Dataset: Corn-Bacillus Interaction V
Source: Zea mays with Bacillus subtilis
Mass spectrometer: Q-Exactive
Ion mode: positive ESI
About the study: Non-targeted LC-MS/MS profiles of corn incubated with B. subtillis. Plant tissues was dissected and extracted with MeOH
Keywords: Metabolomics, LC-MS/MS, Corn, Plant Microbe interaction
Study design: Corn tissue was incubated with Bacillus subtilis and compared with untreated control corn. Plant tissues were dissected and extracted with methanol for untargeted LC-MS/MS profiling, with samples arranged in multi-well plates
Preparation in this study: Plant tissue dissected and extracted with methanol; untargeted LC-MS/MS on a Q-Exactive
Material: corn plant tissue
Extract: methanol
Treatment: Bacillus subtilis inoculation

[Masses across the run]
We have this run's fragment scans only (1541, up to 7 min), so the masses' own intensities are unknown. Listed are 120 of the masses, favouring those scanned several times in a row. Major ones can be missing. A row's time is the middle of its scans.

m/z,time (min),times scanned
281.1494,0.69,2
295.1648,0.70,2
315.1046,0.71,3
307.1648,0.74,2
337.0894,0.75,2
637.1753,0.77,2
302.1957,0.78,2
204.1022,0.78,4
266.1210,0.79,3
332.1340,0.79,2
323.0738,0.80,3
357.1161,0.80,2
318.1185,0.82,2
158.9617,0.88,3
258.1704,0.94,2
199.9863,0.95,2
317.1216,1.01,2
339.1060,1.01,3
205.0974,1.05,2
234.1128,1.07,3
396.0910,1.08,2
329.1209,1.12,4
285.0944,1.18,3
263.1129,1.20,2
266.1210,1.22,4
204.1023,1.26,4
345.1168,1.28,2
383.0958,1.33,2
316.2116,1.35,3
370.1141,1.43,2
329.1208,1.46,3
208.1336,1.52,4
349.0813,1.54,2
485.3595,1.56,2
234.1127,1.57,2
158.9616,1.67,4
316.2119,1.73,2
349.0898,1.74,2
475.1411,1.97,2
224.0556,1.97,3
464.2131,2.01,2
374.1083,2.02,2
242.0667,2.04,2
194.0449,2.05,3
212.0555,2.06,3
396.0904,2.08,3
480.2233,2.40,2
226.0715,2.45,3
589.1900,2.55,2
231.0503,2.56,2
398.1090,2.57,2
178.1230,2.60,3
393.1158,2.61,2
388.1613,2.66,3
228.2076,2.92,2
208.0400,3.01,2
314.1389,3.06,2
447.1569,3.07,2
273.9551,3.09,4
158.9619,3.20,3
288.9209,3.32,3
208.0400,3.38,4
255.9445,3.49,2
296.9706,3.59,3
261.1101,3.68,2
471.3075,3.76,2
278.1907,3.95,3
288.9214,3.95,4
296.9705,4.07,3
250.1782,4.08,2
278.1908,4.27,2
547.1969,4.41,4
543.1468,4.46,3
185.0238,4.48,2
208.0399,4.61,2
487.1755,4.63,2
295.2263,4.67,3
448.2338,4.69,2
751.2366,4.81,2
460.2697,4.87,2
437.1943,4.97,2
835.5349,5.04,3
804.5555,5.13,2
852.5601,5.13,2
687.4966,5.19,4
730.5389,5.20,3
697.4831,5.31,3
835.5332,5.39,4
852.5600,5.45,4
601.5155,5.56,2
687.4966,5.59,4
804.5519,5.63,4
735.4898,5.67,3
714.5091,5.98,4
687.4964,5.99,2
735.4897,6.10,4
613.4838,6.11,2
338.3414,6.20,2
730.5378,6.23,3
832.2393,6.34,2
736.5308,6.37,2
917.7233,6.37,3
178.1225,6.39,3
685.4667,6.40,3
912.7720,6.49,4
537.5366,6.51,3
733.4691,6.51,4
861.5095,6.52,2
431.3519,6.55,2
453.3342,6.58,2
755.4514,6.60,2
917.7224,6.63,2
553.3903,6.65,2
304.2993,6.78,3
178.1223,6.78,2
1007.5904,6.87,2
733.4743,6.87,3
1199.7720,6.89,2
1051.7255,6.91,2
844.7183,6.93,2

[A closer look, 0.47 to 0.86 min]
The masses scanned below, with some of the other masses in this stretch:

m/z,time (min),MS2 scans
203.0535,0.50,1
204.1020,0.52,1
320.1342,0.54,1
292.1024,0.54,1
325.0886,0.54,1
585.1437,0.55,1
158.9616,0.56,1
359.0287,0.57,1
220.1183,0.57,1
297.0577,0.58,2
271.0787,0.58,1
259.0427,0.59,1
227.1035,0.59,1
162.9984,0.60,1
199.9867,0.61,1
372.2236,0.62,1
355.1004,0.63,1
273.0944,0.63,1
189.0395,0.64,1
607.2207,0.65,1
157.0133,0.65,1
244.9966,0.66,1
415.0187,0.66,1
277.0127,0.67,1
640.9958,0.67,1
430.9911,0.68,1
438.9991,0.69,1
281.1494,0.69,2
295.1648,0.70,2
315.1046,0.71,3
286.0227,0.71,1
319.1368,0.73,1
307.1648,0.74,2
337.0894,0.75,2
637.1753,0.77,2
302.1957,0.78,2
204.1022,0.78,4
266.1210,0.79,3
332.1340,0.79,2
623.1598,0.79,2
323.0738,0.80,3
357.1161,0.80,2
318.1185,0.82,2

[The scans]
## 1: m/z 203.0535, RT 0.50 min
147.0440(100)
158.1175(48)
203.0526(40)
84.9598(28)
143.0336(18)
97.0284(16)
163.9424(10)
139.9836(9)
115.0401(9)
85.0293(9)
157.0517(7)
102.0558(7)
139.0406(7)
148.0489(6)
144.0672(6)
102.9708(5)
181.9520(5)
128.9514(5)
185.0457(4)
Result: Best ion formula, uncertain: C6H12NaO6+. This scan alone may not settle the call. Some main peaks are unassigned, so the spectrum may be mixed.

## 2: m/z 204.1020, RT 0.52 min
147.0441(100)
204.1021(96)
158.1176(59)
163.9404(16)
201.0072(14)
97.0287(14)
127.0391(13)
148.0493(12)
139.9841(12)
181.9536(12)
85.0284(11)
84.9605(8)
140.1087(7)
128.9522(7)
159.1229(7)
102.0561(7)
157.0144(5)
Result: Best ion formula, uncertain: C12H14NO2+. This scan alone may not settle the call.

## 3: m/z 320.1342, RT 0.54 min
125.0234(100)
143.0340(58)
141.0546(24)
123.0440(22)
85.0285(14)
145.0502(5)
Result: Best ion formula, uncertain: C13H22NO8+. Confidence 0.82.
Peaks:
85.0285: C4H5O2+
123.0440: C7H7O2+
125.0234: C6H5O3+
141.0546: C7H9O3+
143.0340: C6H7O4+
145.0502: C6H9O4+

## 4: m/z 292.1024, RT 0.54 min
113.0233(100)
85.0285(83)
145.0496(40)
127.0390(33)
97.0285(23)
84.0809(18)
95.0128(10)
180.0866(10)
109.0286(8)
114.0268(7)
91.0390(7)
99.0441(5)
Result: C11H18NO8+; most likely C11H14O8 as [M+NH4]+. No structure assigned. Confidence 0.82.
Structure candidates for C11H14O8 [M+NH4]+, most likely first:
0.16 O=C(OC1OC(CO)C(O)C(O)C1O)c1ccco1 (in silico)
0.05 Erigeroside, O=c1ccocc1OC1OC(CO)C(O)C(O)C1O
0.79 other
Peaks:
85.0285: C4H5O2+
91.0390: C3H7O3+
95.0128: C5H3O2+
97.0285: C5H5O2+
99.0441: C5H7O2+
109.0286: C6H5O2+
113.0233: C5H5O3+
127.0390: C6H7O3+
145.0496: C6H9O4+
180.0866: C6H14NO5+

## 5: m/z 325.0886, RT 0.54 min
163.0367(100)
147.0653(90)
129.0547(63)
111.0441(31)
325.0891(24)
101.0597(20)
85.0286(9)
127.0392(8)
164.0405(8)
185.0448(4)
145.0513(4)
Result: Best ion formula, uncertain: C13H18NaO8+. This ion alone may not settle the call. Confidence 0.65.
Peaks:
85.0286: C4H5O2+
101.0597: C5H9O2+
111.0441: C6H7O2+
127.0392: C6H7O3+
129.0547: C6H9O3+
147.0653: C6H11O4+
163.0367: C7H8NaO3+
185.0448: C8H9O5+
325.0891: precursor

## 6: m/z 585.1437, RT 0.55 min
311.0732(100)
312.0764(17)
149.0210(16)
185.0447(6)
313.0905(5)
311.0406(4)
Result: Ranked ion formulas (unconfirmed): C23H30NaO16+ 0.59. Top candidate: [M+Na]+ of C23H30O16. Under C23H30NaO16+: assigned product ions: 313.0905 C12H18NaO8+, 311.0732 C12H16NaO8+, 311.0406 C13H11O9+, 185.0447 C8H9O5+, 149.0210 C6H6NaO3+.

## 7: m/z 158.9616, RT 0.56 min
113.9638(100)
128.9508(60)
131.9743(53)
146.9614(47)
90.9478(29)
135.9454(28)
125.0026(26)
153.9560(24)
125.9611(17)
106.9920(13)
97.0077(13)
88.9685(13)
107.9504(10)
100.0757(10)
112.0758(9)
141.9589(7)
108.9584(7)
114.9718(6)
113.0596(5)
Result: Likely salt cluster ion. Confidence 0.80.

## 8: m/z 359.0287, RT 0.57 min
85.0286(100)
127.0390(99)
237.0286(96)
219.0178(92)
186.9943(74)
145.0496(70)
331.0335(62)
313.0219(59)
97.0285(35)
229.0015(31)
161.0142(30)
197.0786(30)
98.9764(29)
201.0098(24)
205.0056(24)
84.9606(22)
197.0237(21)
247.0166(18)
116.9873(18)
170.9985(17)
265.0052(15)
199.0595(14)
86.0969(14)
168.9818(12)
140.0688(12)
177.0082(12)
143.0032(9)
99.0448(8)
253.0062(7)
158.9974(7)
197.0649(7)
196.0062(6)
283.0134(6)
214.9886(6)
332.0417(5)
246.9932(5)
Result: Neutral losses: CO to 331.0335, CH2O2 to 313.0219. By mass alone: 145.0496 C6H9O4+, 127.0390 C6H7O3+, 97.0285 C5H5O2+, 86.0969 C5H12N+, 85.0286 C4H5O2+.

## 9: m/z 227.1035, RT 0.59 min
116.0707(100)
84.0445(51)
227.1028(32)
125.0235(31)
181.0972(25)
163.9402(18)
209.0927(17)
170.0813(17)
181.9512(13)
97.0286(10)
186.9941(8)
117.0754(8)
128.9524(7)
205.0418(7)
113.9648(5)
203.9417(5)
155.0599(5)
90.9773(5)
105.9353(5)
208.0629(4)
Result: Tentatively PyroGlu-Pro, O=C1CCC(C(=O)N2CCCC2C(=O)O)N1 or a related isomer (C10H14N2O4, [M+H]+). Confidence 0.60. Class: Carboxylic acids and derivatives.
Structure candidates for C10H14N2O4 [M+H]+, most likely first:
0.20 PyroGlu-Pro, O=C1CCC(C(=O)N2CCCC2C(=O)O)N1
0.05 CC1=NC(C(=O)N2CCCC2C(=O)O)CO1
0.75 other
Peaks:
84.0445: C4H6NO+
97.0286: C5H5O2+
116.0707: C5H10NO2+
125.0235: C6H5O3+
155.0599: C10H7N2+
170.0813: C8H12NO3+ (loss of C2H3NO)
181.0972: C9H13N2O2+ (loss of CH2O2)
209.0927: C10H13N2O3+ (loss of H2O)
227.1028: precursor

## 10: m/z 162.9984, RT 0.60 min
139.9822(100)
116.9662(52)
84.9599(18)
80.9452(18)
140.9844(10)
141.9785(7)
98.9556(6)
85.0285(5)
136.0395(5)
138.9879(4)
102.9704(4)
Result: Likely inorganic or metal-containing ion. Confidence 0.80.

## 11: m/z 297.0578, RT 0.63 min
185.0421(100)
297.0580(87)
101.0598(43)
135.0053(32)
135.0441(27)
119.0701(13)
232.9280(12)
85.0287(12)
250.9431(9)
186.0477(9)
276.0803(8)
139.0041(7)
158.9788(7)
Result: Appears at about the same time as scan 4, and the two masses fit one molecule, C11H14O8, as [M+NH4]+ there and [M+Na]+ here. That would make the ion C11H14NaO8+.
Structure candidates for C11H14O8 [M+Na]+, most likely first:
0.11 O=C(OC1OC(CO)C(O)C(O)C1O)c1ccco1 (in silico)
0.05 Erigeroside, O=c1ccocc1OC1OC(CO)C(O)C(O)C1O
0.84 other
Peaks:
85.0287: C4H5O2+
101.0598: C5H9O2+
119.0701: C5H11O3+
135.0053: C5H4NaO3+
135.0441: C8H7O2+
185.0421: C6H10NaO5+
297.0580: precursor

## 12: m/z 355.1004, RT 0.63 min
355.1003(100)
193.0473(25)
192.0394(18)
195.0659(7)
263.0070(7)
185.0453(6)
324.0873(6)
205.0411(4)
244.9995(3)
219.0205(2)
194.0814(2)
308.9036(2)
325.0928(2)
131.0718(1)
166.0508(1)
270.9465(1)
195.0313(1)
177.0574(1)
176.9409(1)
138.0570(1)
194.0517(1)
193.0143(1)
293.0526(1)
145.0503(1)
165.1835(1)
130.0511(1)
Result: C14H20NaO9+; most likely C14H20O9 as [M+Na]+. No structure assigned. Confidence 0.94. Class: Organooxygen compounds.
Structure candidates for C14H20O9 [M+Na]+, most likely first:
0.08 Leonuriside A, COc1cc(O)cc(OC)c1OC1OC(CO)C(O)C(O)C1O
0.05 Koaburaside, COc1cc(OC2OC(CO)C(O)C(O)C2O)cc(OC)c1O
0.87 other
Peaks:
145.0503: C6H9O4+
185.0453: C8H9O5+
192.0394: C8H9NaO4+•
193.0473: C8H10NaO4+
195.0659: C10H11O4+
355.1003: precursor

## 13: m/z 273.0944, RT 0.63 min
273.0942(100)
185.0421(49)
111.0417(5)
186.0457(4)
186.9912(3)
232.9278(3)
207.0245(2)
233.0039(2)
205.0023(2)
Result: C10H18NaO7+; most likely C10H18O7 as [M+Na]+. No structure assigned. Confidence 0.82.
Peaks:
111.0417: C4H8NaO2+
185.0421: C6H10NaO5+ (loss of C4H8O2)
273.0942: precursor

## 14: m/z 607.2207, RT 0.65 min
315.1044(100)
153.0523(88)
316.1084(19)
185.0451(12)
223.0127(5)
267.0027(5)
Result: The ion is C24H40NaO16+. Confidence 0.97.
Peaks:
153.0523: C6H10NaO3+
185.0451: C8H9O5+
315.1044: C12H20NaO8+

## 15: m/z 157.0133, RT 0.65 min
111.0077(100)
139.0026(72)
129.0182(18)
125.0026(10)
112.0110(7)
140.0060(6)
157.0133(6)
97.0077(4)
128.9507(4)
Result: Tentatively Aconitic acid, O=C(O)C=C(CC(=O)O)C(=O)O or a related isomer (C6H6O6, [M+H-H2O]+). Confidence 0.52.
Peaks:
111.0077: C5H3O3+ (loss of CH2O2)
129.0182: C5H5O4+ (loss of CO)
157.0133: precursor

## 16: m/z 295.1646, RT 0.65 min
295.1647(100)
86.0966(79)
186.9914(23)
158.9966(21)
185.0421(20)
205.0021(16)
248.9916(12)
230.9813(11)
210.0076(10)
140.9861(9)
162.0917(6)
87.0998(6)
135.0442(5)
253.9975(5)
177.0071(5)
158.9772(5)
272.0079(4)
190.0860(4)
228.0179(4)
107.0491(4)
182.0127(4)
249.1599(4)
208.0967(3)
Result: By mass alone: 107.0491 C7H7O+, 86.0966 C5H12N+. Often a marker: 86.0966 (leucine or isoleucine immonium); isomers are possible.

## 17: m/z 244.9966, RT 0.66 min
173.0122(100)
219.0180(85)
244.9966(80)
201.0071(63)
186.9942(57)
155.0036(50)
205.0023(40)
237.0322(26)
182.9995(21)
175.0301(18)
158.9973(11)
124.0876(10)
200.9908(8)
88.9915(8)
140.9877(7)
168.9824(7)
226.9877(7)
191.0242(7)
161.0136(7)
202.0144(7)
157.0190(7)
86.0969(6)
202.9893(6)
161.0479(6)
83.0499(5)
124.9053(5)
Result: Likely metal adduct ion. Confidence 0.51.

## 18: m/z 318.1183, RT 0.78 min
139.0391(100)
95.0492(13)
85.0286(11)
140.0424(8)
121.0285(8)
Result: The ion is C13H20NO8+. Confidence 1.00. Class: Organooxygen compounds.
Peaks:
85.0286: C4H5O2+
95.0492: C6H7O+
121.0285: C7H5O2+
139.0391: C7H7O3+

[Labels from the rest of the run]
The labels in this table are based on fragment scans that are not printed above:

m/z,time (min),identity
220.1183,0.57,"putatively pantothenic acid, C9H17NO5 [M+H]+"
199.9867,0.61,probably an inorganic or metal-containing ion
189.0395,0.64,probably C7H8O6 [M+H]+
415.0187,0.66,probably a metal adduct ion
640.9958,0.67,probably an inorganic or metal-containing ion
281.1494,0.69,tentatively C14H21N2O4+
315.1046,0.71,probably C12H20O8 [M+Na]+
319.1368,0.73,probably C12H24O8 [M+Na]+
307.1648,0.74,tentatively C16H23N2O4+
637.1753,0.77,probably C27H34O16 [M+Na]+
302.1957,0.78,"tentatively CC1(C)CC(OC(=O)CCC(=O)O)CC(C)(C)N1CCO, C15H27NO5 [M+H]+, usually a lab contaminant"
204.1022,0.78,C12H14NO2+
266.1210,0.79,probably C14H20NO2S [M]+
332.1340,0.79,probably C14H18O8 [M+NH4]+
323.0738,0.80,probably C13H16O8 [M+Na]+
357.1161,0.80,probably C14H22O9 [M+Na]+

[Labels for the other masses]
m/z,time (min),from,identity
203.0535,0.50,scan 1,tentatively C6H12NaO6+ (the spectrum may be mixed)
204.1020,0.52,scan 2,tentatively C12H14NO2+
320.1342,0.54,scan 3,tentatively C13H22NO8+
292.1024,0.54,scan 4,probably C11H14O8 [M+NH4]+
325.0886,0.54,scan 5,tentatively C13H18NaO8+
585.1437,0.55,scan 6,unknown
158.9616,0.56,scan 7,probably a salt cluster ion
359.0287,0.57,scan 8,unknown
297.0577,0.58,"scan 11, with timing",probably [M+Na]+ of the molecule that gives 292.1024 (C11H14O8)
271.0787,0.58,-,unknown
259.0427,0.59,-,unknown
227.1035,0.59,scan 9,"tentatively PyroGlu-Pro or an isomer, C10H14N2O4 [M+H]+"
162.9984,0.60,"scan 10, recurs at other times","probably an inorganic or metal-containing ion (perhaps background, or a peak's tail)"
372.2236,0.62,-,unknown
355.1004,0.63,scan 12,probably C14H20O9 [M+Na]+
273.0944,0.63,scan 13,probably C10H18O7 [M+Na]+
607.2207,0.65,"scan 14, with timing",probably [2M+Na]+ of the molecule that gives 315.1046 (C12H20O8)
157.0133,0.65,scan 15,"tentatively Aconitic acid or an isomer, C6H6O6 [M+H-H2O]+"
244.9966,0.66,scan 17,probably a metal adduct ion
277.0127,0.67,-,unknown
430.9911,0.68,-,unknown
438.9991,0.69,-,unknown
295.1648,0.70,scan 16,unknown
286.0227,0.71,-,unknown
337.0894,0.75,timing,probably [M+Na]+ of the molecule that gives 332.1340 (C14H18O8)
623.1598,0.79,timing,probably [2M+Na]+ of the molecule that gives 323.0738 (C13H16O8)
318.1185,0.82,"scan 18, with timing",probably [M+NH4]+ of the molecule that gives 323.0738 (C13H16O8)

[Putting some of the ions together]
- At 0.54 min, 2 masses probably come from one molecule, C11H14O8: 292.1024 [M+NH4]+ and 297.0577 [M+Na]+.
- At 0.71 min, 2 masses probably come from one molecule, C12H20O8: 315.1046 [M+Na]+ and 607.2207 [2M+Na]+.
- At 0.79 min, 2 masses probably come from one molecule, C14H18O8: 332.1340 [M+NH4]+ and 337.0894 [M+Na]+.
- At 0.80 min, 3 masses probably come from one molecule, C13H16O8: 323.0738 [M+Na]+, 318.1185 [M+NH4]+ and 623.1598 [2M+Na]+.